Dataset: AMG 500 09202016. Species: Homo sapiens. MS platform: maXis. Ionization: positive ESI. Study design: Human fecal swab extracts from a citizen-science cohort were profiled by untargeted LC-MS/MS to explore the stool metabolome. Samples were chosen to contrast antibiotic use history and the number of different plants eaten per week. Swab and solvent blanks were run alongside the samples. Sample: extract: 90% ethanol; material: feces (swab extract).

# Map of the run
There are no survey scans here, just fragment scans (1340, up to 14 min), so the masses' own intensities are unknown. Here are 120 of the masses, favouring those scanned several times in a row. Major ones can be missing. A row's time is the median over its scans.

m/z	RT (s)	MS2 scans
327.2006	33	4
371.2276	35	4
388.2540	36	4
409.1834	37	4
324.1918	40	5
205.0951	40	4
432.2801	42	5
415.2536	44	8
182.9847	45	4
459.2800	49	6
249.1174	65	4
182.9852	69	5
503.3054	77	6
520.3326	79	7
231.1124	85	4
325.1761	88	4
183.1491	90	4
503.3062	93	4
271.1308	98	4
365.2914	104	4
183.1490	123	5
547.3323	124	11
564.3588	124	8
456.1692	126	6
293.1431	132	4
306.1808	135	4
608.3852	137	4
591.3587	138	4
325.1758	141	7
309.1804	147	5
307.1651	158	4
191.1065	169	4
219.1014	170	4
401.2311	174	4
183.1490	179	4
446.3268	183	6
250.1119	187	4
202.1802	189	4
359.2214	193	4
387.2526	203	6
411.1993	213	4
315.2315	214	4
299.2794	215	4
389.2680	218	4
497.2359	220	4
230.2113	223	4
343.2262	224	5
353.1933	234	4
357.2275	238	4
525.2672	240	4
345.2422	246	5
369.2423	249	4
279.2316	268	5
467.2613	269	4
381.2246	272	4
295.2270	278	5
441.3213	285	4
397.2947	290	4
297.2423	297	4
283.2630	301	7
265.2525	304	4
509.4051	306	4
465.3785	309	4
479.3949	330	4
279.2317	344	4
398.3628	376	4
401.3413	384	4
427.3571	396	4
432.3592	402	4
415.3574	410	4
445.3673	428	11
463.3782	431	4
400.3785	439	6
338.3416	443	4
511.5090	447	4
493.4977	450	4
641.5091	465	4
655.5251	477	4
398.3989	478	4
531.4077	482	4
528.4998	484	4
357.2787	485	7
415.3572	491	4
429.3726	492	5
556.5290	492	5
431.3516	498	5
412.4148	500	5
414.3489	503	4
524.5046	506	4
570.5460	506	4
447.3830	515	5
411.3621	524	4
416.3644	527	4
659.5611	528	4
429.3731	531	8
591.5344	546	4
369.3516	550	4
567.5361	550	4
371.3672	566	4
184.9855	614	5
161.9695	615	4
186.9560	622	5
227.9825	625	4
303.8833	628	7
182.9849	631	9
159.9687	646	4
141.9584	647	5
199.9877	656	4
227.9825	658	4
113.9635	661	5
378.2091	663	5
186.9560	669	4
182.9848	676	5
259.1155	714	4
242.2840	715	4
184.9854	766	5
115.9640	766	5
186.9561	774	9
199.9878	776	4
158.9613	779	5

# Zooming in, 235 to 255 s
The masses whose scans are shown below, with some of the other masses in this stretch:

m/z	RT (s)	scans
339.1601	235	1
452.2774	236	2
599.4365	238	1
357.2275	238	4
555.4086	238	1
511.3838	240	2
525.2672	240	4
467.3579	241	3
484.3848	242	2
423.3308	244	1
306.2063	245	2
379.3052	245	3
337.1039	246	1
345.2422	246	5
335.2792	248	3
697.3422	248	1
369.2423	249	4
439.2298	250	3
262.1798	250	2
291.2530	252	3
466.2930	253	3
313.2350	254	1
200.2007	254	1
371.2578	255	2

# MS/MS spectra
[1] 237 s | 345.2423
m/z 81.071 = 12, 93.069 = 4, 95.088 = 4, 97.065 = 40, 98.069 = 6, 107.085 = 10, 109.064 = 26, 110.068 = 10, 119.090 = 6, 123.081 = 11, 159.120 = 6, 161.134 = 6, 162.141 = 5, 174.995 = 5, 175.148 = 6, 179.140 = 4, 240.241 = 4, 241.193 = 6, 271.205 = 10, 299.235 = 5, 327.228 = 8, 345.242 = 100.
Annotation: Composition C22H33O3+; not identified further.
Peak formulas, by exact mass:
- 81.071 C6H9+
- 97.065 C6H9O+
- 107.085 C8H11+
- 109.064 C7H9O+
- 123.081 C8H11O+
- 162.141 C12H18+•
- 175.148 C13H19+
- 271.205 C19H27O+ loss of C3H6O2
- 345.242 C22H33O3+ precursor
Chance of each structure for C22H32O3 [M+H]+:
- 3-oxo-23,24-bisnor-4-cholenoate, CC(C(=O)O)C1CCC2C3CCC4=CC(=O)CCC4(C)C3CCC12C: 10%
- CC12CCC(=O)C=C1CCC1(C)C2CCC2(C)C(C(=O)CO)CCC21: 7%
- Testosterone propionate, CCC(=O)OC1CCC2C3CCC4=CC(=O)CCC4(C)C3CCC12C: 5%
- CC12CCC(=O)C=C1CCC1C2CCC2(C)C1CCC21CCC(O)O1: 5%
- CC1CC2C3CCC4=CC(=O)CCC4(C)C3CCC2(C)C1C(=O)CO: 3%
- other: 70%

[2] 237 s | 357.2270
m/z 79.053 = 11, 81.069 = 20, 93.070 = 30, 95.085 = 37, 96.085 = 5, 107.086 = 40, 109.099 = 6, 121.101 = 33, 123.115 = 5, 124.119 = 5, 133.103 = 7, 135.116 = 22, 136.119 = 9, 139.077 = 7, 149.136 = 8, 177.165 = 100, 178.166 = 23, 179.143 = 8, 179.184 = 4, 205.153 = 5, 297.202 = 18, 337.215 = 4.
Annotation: Ion C19H33O6+, likely [M+H]+ of C19H32O6; structure open. This scan alone may not settle the call.
Peak formulas, by exact mass:
- 81.069 C6H9+
- 93.070 C7H9+
- 95.085 C7H11+
- 107.086 C8H11+
- 121.101 C9H13+
- 135.116 C10H15+
- 177.165 C13H21+
- 179.143 C12H19O+

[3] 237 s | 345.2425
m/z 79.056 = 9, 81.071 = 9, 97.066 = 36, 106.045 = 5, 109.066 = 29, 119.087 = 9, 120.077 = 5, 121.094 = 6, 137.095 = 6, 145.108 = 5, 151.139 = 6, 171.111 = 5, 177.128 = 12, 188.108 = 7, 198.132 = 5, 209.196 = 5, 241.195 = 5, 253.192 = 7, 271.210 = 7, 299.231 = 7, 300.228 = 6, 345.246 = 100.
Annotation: Small ions: 145.108 C5H13N4O+. Formula: undetermined. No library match.

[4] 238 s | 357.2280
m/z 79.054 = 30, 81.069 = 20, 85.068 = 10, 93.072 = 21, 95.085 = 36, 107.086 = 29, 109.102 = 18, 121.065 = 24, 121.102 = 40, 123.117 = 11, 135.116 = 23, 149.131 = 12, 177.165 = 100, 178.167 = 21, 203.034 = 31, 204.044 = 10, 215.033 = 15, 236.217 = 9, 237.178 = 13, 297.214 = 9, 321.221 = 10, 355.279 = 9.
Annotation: Tentative composition C19H33O6+.

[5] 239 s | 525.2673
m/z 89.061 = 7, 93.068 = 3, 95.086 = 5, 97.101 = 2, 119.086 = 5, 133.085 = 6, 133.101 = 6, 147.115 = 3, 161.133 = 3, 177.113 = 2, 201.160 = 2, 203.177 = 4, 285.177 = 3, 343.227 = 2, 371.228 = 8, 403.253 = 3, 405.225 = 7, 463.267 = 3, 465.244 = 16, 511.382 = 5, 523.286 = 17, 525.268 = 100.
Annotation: Tentative composition C25H42NaO10+. This scan alone may not settle the call.
Peak formulas, by exact mass:
- 95.086 C7H11+
- 97.101 C7H13+
- 119.086 C9H11+
- 133.085 C6H13O3+
- 133.101 C10H13+
- 177.113 C8H17O4+
- 343.227 C22H31O3+
- 371.228 C16H35O9+
- 405.225 C21H34NaO6+
- 463.267 C24H40NaO7+ loss of CH2O3
- 465.244 C23H38NaO8+ loss of C2H4O2
- 525.268 C25H42NaO10+ precursor

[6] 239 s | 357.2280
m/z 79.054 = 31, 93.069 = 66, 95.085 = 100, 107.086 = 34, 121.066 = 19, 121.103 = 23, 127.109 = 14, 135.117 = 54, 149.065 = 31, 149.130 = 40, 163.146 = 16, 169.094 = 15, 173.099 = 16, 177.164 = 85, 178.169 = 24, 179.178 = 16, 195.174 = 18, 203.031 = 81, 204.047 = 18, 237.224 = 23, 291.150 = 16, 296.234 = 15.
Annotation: Ion C19H33O6+, likely [M+H]+ of C19H32O6; structure open. This scan alone may not settle the call.
Peak formulas, by exact mass:
- 79.054 C6H7+
- 93.069 C7H9+
- 95.085 C7H11+
- 107.086 C8H11+
- 121.066 C8H9O+
- 135.117 C10H15+
- 177.164 C13H21+
- 179.178 C13H23+
- 195.174 C13H23O+

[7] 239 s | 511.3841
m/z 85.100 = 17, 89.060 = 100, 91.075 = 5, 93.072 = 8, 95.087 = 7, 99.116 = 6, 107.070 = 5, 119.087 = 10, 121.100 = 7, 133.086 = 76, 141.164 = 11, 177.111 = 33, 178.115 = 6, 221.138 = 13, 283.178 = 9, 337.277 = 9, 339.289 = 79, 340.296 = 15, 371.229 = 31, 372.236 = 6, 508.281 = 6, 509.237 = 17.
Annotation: Tentatively CCCCCCCCCCOCCOCCOCCOCCOCCOCCOCCOCCO or a related isomer (C26H54O9, [M+H]+). Class: Organooxygen compounds. This scan alone may not settle the call.
Peak formulas, by exact mass:
- 85.100 C6H13+
- 89.060 C4H9O2+
- 91.075 C4H11O2+
- 99.116 C7H15+
- 107.070 C4H11O3+
- 133.086 C6H13O3+
- 141.164 C10H21+
- 177.111 C8H17O4+
- 221.138 C10H21O5+

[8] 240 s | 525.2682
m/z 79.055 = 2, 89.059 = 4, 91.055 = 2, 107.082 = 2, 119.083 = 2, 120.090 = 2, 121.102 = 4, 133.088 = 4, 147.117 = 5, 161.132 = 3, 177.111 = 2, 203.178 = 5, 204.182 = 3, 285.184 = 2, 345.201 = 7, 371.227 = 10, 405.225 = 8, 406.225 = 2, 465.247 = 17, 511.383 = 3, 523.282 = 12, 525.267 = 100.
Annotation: Mass differences fit C2H4O2 to 465.247. Small ions: 161.132 C12H17+, 147.117 C11H15+, 121.102 C9H13+, 91.055 C7H7+, 79.055 C6H7+. Formula: undetermined. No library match.

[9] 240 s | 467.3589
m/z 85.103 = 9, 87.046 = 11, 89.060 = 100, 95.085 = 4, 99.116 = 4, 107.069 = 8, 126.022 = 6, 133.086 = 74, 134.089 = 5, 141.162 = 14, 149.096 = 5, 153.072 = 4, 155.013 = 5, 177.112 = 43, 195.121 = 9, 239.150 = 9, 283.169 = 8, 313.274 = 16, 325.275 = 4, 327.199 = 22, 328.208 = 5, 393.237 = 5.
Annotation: Tentative composition C24H51O8+. This scan alone may not settle the call.
Peak formulas, by exact mass:
- 89.060 C4H9O2+
- 95.085 C7H11+
- 99.116 C7H15+
- 107.069 C4H11O3+
- 133.086 C6H13O3+
- 149.096 C10H13O+
- 177.112 C8H17O4+
Chance of each structure for C24H50O8 [M+H]+:
- CCCCCCCCCCOCCOCCOCCOCCOCCOCCOCCO: 22%
- OCCOCCOCCOCCCCCCCCCCCCOCCOCCOCCO: 10%
- CCCCCCCCCCC(O)COCCOCCOCCOCCOCCOCCO: 4%
- other: 64%

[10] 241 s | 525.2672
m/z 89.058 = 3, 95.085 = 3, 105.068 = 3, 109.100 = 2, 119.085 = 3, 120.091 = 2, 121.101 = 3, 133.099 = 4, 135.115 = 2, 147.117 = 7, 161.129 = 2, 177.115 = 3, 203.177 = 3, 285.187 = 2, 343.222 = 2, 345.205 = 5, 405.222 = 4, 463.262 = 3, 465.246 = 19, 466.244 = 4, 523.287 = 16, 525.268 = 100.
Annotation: Tentative composition C25H42NaO10+. This scan alone may not settle the call.
Peak formulas, by exact mass:
- 95.085 C7H11+
- 109.100 C8H13+
- 119.085 C9H11+
- 121.101 C9H13+
- 147.117 C11H15+
- 465.246 C23H38NaO8+ loss of C2H4O2
- 525.268 C25H42NaO10+ precursor

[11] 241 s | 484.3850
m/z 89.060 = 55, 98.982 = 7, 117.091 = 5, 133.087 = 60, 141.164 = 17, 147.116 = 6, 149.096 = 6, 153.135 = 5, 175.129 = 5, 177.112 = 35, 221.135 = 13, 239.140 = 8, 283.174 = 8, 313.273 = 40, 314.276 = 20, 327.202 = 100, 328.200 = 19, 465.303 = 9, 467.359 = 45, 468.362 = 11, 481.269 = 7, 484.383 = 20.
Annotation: Tentative composition C24H54NO8+. This scan alone may not settle the call.
Peak formulas, by exact mass:
- 89.060 C4H9O2+
- 117.091 C6H13O2+
- 141.164 C10H21+
- 147.116 C11H15+
- 149.096 C10H13O+
- 177.112 C8H17O4+
- 283.174 C12H27O7+
- 327.202 C14H31O8+
- 467.359 C24H51O8+ loss of NH3
- 484.383 C24H54NO8+ precursor
Chance of each structure for C24H50O8 [M+NH4]+:
- CCCCCCCCCCOCCOCCOCCOCCOCCOCCOCCO: 24%
- CCCCCCCCCCC(O)COCCOCCOCCOCCOCCOCCO: 4%
- other: 72%

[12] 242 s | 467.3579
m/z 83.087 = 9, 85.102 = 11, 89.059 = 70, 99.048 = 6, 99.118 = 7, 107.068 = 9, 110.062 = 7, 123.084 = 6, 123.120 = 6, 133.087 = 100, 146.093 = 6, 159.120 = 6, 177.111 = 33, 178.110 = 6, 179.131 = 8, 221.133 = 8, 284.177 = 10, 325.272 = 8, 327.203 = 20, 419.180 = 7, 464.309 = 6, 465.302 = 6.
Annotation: Tentative composition C24H51O8+.

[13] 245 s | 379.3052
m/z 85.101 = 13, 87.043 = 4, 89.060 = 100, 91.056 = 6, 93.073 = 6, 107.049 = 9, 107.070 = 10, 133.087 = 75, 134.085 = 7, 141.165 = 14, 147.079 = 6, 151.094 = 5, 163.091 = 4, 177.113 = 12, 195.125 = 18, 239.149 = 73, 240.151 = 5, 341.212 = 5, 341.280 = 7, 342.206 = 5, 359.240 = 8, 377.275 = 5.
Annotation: Ion C20H43O6+, likely [M+H]+ of C20H42O6; structure open. This scan alone may not settle the call.
Peak formulas, by exact mass:
- 85.101 C6H13+
- 87.043 C4H7O2+
- 89.060 C4H9O2+
- 107.049 C7H7O+
- 107.070 C4H11O3+
- 177.113 C8H17O4+
- 239.149 C10H23O6+
Chance of each structure for C20H42O6 [M+H]+:
- 2-[2-[2-[2-(2-decoxyethoxy)ethoxy]ethoxy]ethoxy]ethanol, CCCCCCCCCCOCCOCCOCCOCCOCCO: 25%
- CC(C)CCCCCCCOCCOCCOCCOCCOCCO: 7%
- CCCCCCC(C)CCOCCOCCOCCOCCOCCO: 5%
- CCCCCCCCC(C)OCCOCCOCCOCCOCCO: 3%
- other: 60%

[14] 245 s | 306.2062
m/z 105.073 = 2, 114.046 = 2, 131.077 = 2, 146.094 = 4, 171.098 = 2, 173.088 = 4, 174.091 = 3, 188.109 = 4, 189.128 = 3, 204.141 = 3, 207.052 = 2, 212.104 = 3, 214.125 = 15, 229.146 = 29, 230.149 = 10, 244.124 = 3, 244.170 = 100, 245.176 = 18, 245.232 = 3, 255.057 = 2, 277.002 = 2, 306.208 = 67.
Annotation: Ranked ion formulas (unconfirmed): C18H28NO3+ 0.43. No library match.

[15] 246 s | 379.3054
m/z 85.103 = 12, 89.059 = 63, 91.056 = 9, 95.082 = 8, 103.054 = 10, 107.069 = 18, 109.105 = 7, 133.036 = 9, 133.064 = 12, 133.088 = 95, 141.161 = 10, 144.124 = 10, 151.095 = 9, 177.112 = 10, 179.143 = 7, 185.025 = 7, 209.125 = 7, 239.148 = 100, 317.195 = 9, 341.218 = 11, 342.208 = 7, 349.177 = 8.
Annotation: Ion C20H43O6+, likely [M+H]+ of C20H42O6; structure open.
Peak formulas, by exact mass:
- 89.059 C4H9O2+
- 103.054 C8H7+
- 133.064 C9H9O+
- 151.095 C6H15O4+
- 177.112 C8H17O4+
- 179.143 C12H19O+
- 239.148 C10H23O6+
Chance of each structure for C20H42O6 [M+H]+:
- 2-[2-[2-[2-(2-decoxyethoxy)ethoxy]ethoxy]ethoxy]ethanol, CCCCCCCCCCOCCOCCOCCOCCOCCO: 38%
- CC(C)CCCCCCCOCCOCCOCCOCCOCCO: 10%
- CCCCCCCCC(C)OCCOCCOCCOCCOCCO: 4%
- CCCCCCC(C)CCOCCOCCOCCOCCOCCO: 3%
- CCCCCCCC(C)COCCOCCOCCOCCOCCO: 3%
- other: 42%

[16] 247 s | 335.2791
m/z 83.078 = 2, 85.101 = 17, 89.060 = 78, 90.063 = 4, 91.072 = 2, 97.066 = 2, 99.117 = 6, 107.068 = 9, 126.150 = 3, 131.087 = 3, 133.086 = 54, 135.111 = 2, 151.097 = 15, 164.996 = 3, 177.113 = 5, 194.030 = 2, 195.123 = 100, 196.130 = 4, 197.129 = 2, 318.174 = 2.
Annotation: Tentatively 2-[2-[2-(2-decoxyethoxy)ethoxy]ethoxy]ethanol, CCCCCCCCCCOCCOCCOCCOCCO or a related isomer (C18H38O5, [M+H]+).
Peak formulas, by exact mass:
- 85.101 C6H13+
- 99.117 C7H15+
- 151.097 C6H15O4+
- 195.123 C8H19O5+

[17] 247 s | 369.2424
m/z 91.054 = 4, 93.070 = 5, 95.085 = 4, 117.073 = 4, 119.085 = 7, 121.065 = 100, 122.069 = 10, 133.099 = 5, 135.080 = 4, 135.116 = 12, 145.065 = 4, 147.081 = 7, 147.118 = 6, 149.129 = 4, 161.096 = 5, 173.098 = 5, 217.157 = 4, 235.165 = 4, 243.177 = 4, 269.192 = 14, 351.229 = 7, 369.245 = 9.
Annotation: Ion C24H33O3+, likely [M+H]+ of C24H32O3; structure open. This scan alone may not settle the call.
Peak formulas, by exact mass:
- 93.070 C7H9+
- 119.085 C9H11+
- 121.065 C8H9O+
- 135.116 C10H15+
- 147.081 C10H11O+
- 161.096 C11H13O+
- 369.245 C24H33O3+ precursor
Chance of each structure for C24H32O3 [M+H]+:
- CCC=CCOC1CC2C(CCC3(C)C(=O)CCC23)C2(C)C=CC(=O)C=C12: 25%
- C=CCC1CC2=CC(=O)C=CC2(C)C2CCC3(C)C(OC(C)=O)CCC3C12: 14%
- CC(C=CC(=O)O)C1CCC2C3CCC4=CC(=O)C=CC4(C)C3CCC12C: 3%
- other: 58%

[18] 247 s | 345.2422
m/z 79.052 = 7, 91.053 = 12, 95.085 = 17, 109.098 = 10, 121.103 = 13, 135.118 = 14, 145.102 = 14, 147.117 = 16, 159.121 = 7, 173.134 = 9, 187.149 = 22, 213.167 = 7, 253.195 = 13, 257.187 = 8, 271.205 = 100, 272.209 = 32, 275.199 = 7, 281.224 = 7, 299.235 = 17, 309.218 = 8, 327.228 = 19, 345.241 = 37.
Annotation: Composition C22H33O3+; not identified further. This scan alone may not settle the call.
Peak formulas, by exact mass:
- 91.053 C7H7+
- 95.085 C7H11+
- 145.102 C11H13+
- 147.117 C11H15+
- 187.149 C14H19+
- 253.195 C19H25+ loss of C3H8O3
- 271.205 C19H27O+ loss of C3H6O2
- 345.241 C22H33O3+ precursor

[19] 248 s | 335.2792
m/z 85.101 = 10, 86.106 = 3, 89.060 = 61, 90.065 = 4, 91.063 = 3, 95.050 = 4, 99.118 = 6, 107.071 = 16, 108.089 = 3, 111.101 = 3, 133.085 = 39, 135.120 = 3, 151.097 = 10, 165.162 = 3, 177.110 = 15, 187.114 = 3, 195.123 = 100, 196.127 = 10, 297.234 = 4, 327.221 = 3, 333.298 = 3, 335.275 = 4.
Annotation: Ion C18H39O5+, likely [M+H]+ of C18H38O5; structure open. This scan alone may not settle the call.
Peak formulas, by exact mass:
- 85.101 C6H13+
- 107.071 C4H11O3+
- 151.097 C6H15O4+
- 195.123 C8H19O5+
Chance of each structure for C18H38O5 [M+H]+:
- 2-[2-[2-(2-decoxyethoxy)ethoxy]ethoxy]ethanol, CCCCCCCCCCOCCOCCOCCOCCO: 27%
- 2-[2-[2-[2-(3-methylnonoxy)ethoxy]ethoxy]ethoxy]ethanol, CCCCCCC(C)CCOCCOCCOCCOCCO: 5%
- 2-[2-[2-[2-(2-methylnonoxy)ethoxy]ethoxy]ethoxy]ethanol, CCCCCCCC(C)COCCOCCOCCOCCO: 5%
- 2-[2-[2-[2-(6-methylnonoxy)ethoxy]ethoxy]ethoxy]ethanol, CCCC(C)CCCCCOCCOCCOCCOCCO: 3%
- 2-[2-[2-[2-(4-methylnonoxy)ethoxy]ethoxy]ethoxy]ethanol, CCCCCC(C)CCCOCCOCCOCCOCCO: 3%
- other: 57%

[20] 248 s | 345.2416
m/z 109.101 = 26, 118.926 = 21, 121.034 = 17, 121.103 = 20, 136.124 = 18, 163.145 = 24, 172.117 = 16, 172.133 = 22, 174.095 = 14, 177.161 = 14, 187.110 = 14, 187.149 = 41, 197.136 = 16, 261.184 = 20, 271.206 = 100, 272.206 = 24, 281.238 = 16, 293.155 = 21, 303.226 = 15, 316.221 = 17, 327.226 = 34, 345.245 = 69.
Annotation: Small ions: 109.101 C8H13+. Formula: undetermined. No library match.

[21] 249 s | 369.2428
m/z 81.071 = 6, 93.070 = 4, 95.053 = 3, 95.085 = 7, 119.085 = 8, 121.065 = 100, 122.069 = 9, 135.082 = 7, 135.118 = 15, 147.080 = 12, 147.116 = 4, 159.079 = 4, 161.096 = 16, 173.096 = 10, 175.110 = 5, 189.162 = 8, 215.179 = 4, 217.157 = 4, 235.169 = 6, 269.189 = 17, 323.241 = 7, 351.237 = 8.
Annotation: Ion C24H33O3+, likely [M+H]+ of C24H32O3; structure open. Class: Steroids and steroid derivatives.
Peak formulas, by exact mass:
- 81.071 C6H9+
- 93.070 C7H9+
- 95.085 C7H11+
- 119.085 C9H11+
- 121.065 C8H9O+
- 147.080 C10H11O+
- 147.116 C11H15+
- 161.096 C11H13O+
- 173.096 C12H13O+
- 215.179 C16H23+
- 235.169 C15H23O2+
- 269.189 C19H25O+
Chance of each structure for C24H32O3 [M+H]+:
- CC(C=CC(=O)O)C1CCC2C3CCC4=CC(=O)C=CC4(C)C3CCC12C: 47%
- other: 53%

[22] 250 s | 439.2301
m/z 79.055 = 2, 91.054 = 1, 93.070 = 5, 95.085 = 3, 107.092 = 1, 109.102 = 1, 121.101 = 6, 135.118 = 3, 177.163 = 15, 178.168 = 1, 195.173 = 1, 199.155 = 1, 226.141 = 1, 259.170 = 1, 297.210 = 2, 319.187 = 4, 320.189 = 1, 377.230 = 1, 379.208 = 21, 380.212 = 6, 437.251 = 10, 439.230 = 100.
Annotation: Ion C21H36NaO8+, likely [M+Na]+ of C21H36O8; structure open.
Peak formulas, by exact mass:
- 79.055 C6H7+
- 91.054 C7H7+
- 93.070 C7H9+
- 95.085 C7H11+
- 109.102 C8H13+
- 121.101 C9H13+
- 177.163 C13H21+
- 195.173 C11H24NaO+
- 319.187 C17H28NaO4+
- 377.230 C20H34NaO5+ loss of CH2O3
- 379.208 C19H32NaO6+ loss of C2H4O2
- 439.230 C21H36NaO8+ precursor

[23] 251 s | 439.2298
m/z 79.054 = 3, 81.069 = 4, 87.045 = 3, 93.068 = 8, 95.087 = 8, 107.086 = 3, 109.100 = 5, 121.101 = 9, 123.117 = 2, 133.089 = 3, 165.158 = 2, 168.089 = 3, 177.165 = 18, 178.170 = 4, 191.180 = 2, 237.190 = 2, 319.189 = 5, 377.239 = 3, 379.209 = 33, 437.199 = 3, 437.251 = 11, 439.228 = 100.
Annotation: Composition C21H36NaO8+; not identified further.
Peak formulas, by exact mass:
- 79.054 C6H7+
- 81.069 C6H9+
- 87.045 C4H7O2+
- 107.086 C8H11+
- 109.100 C8H13+
- 121.101 C9H13+
- 123.117 C9H15+
- 177.165 C13H21+
- 191.180 C14H23+
- 319.189 C17H28NaO4+
- 379.209 C19H32NaO6+ loss of C2H4O2
- 439.228 C21H36NaO8+ precursor

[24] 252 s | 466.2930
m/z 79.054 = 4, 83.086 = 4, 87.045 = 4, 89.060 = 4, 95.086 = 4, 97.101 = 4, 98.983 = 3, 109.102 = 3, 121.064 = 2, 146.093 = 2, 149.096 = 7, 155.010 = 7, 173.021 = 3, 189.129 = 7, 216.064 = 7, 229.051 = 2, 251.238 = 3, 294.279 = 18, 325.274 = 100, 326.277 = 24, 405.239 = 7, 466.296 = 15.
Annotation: lysophosphatidylethanolamine; LPE 17:1; C22H44NO7P; [M+H]+. The chain is known only by its carbons and double bonds.
Peak formulas, by exact mass:
- 83.086 C6H11+
- 95.086 C7H11+
- 97.101 C7H13+
- 149.096 C10H13O+
- 155.010 C3H8O5P+
- 216.064 C5H15NO6P+
- 294.279 C19H36NO+
- 325.274 C20H37O3+
- 405.239 C20H38O6P+ loss of C2H7NO
- 466.296 C22H45NO7P+ precursor

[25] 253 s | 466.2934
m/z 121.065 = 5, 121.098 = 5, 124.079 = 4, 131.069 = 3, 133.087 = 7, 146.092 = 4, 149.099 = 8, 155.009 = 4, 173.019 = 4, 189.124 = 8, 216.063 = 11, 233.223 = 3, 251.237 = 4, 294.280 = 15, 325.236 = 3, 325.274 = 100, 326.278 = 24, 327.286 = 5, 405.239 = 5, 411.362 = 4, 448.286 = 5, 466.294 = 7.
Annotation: Lipid: LPE 17:1 (C22H44NO7P, [M+H]+). Double-bond position and branching are not determined.
Peak formulas, by exact mass:
- 121.065 C8H9O+
- 216.063 C5H15NO6P+
- 294.280 C19H36NO+
- 325.274 C20H37O3+
- 405.239 C20H38O6P+ loss of C2H7NO
- 466.294 C22H45NO7P+ precursor

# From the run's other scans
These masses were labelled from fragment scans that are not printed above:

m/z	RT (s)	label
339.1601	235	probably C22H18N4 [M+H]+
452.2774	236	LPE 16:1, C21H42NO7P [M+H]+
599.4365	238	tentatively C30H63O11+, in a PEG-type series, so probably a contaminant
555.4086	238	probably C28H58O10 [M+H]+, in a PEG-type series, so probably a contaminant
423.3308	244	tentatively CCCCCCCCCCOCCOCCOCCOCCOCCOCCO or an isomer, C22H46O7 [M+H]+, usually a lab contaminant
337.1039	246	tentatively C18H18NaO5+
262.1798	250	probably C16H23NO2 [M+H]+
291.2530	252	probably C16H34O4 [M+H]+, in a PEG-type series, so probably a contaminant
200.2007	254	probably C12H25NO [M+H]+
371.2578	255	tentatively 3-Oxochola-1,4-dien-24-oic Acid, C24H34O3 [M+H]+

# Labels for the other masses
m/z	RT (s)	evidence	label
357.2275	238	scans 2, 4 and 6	probably C19H32O6 [M+H]+
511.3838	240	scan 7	tentatively CCCCCCCCCCOCCOCCOCCOCCOCCOCCOCCOCCO or an isomer, C26H54O9 [M+H]+, usually a lab contaminant
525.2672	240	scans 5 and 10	tentatively C25H42NaO10+
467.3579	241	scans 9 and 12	tentatively C24H51O8+, in a PEG-type series, so probably a contaminant
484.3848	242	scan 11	tentatively C24H54NO8+
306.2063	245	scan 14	unknown
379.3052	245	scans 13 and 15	probably C20H42O6 [M+H]+, in a PEG-type series, so probably a contaminant
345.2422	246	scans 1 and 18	C22H33O3+
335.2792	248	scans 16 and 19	tentatively 2-[2-[2-(2-decoxyethoxy)ethoxy]ethoxy]ethanol or an isomer, C18H38O5 [M+H]+, usually a lab contaminant
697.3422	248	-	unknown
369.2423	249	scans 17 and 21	probably C24H32O3 [M+H]+
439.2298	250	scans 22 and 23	probably C21H36O8 [M+Na]+
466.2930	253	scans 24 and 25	LPE 17:1, C22H44NO7P [M+H]+
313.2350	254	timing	probably [M+Na]+ of the molecule that gives 291.2530 (C16H34O4), in a PEG-type series, so probably a contaminant

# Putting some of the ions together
- At 252 s, 2 masses probably come from one molecule, C16H34O4, in a PEG-type series, so probably a contaminant: 291.2530 [M+H]+ and 313.2350 [M+Na]+.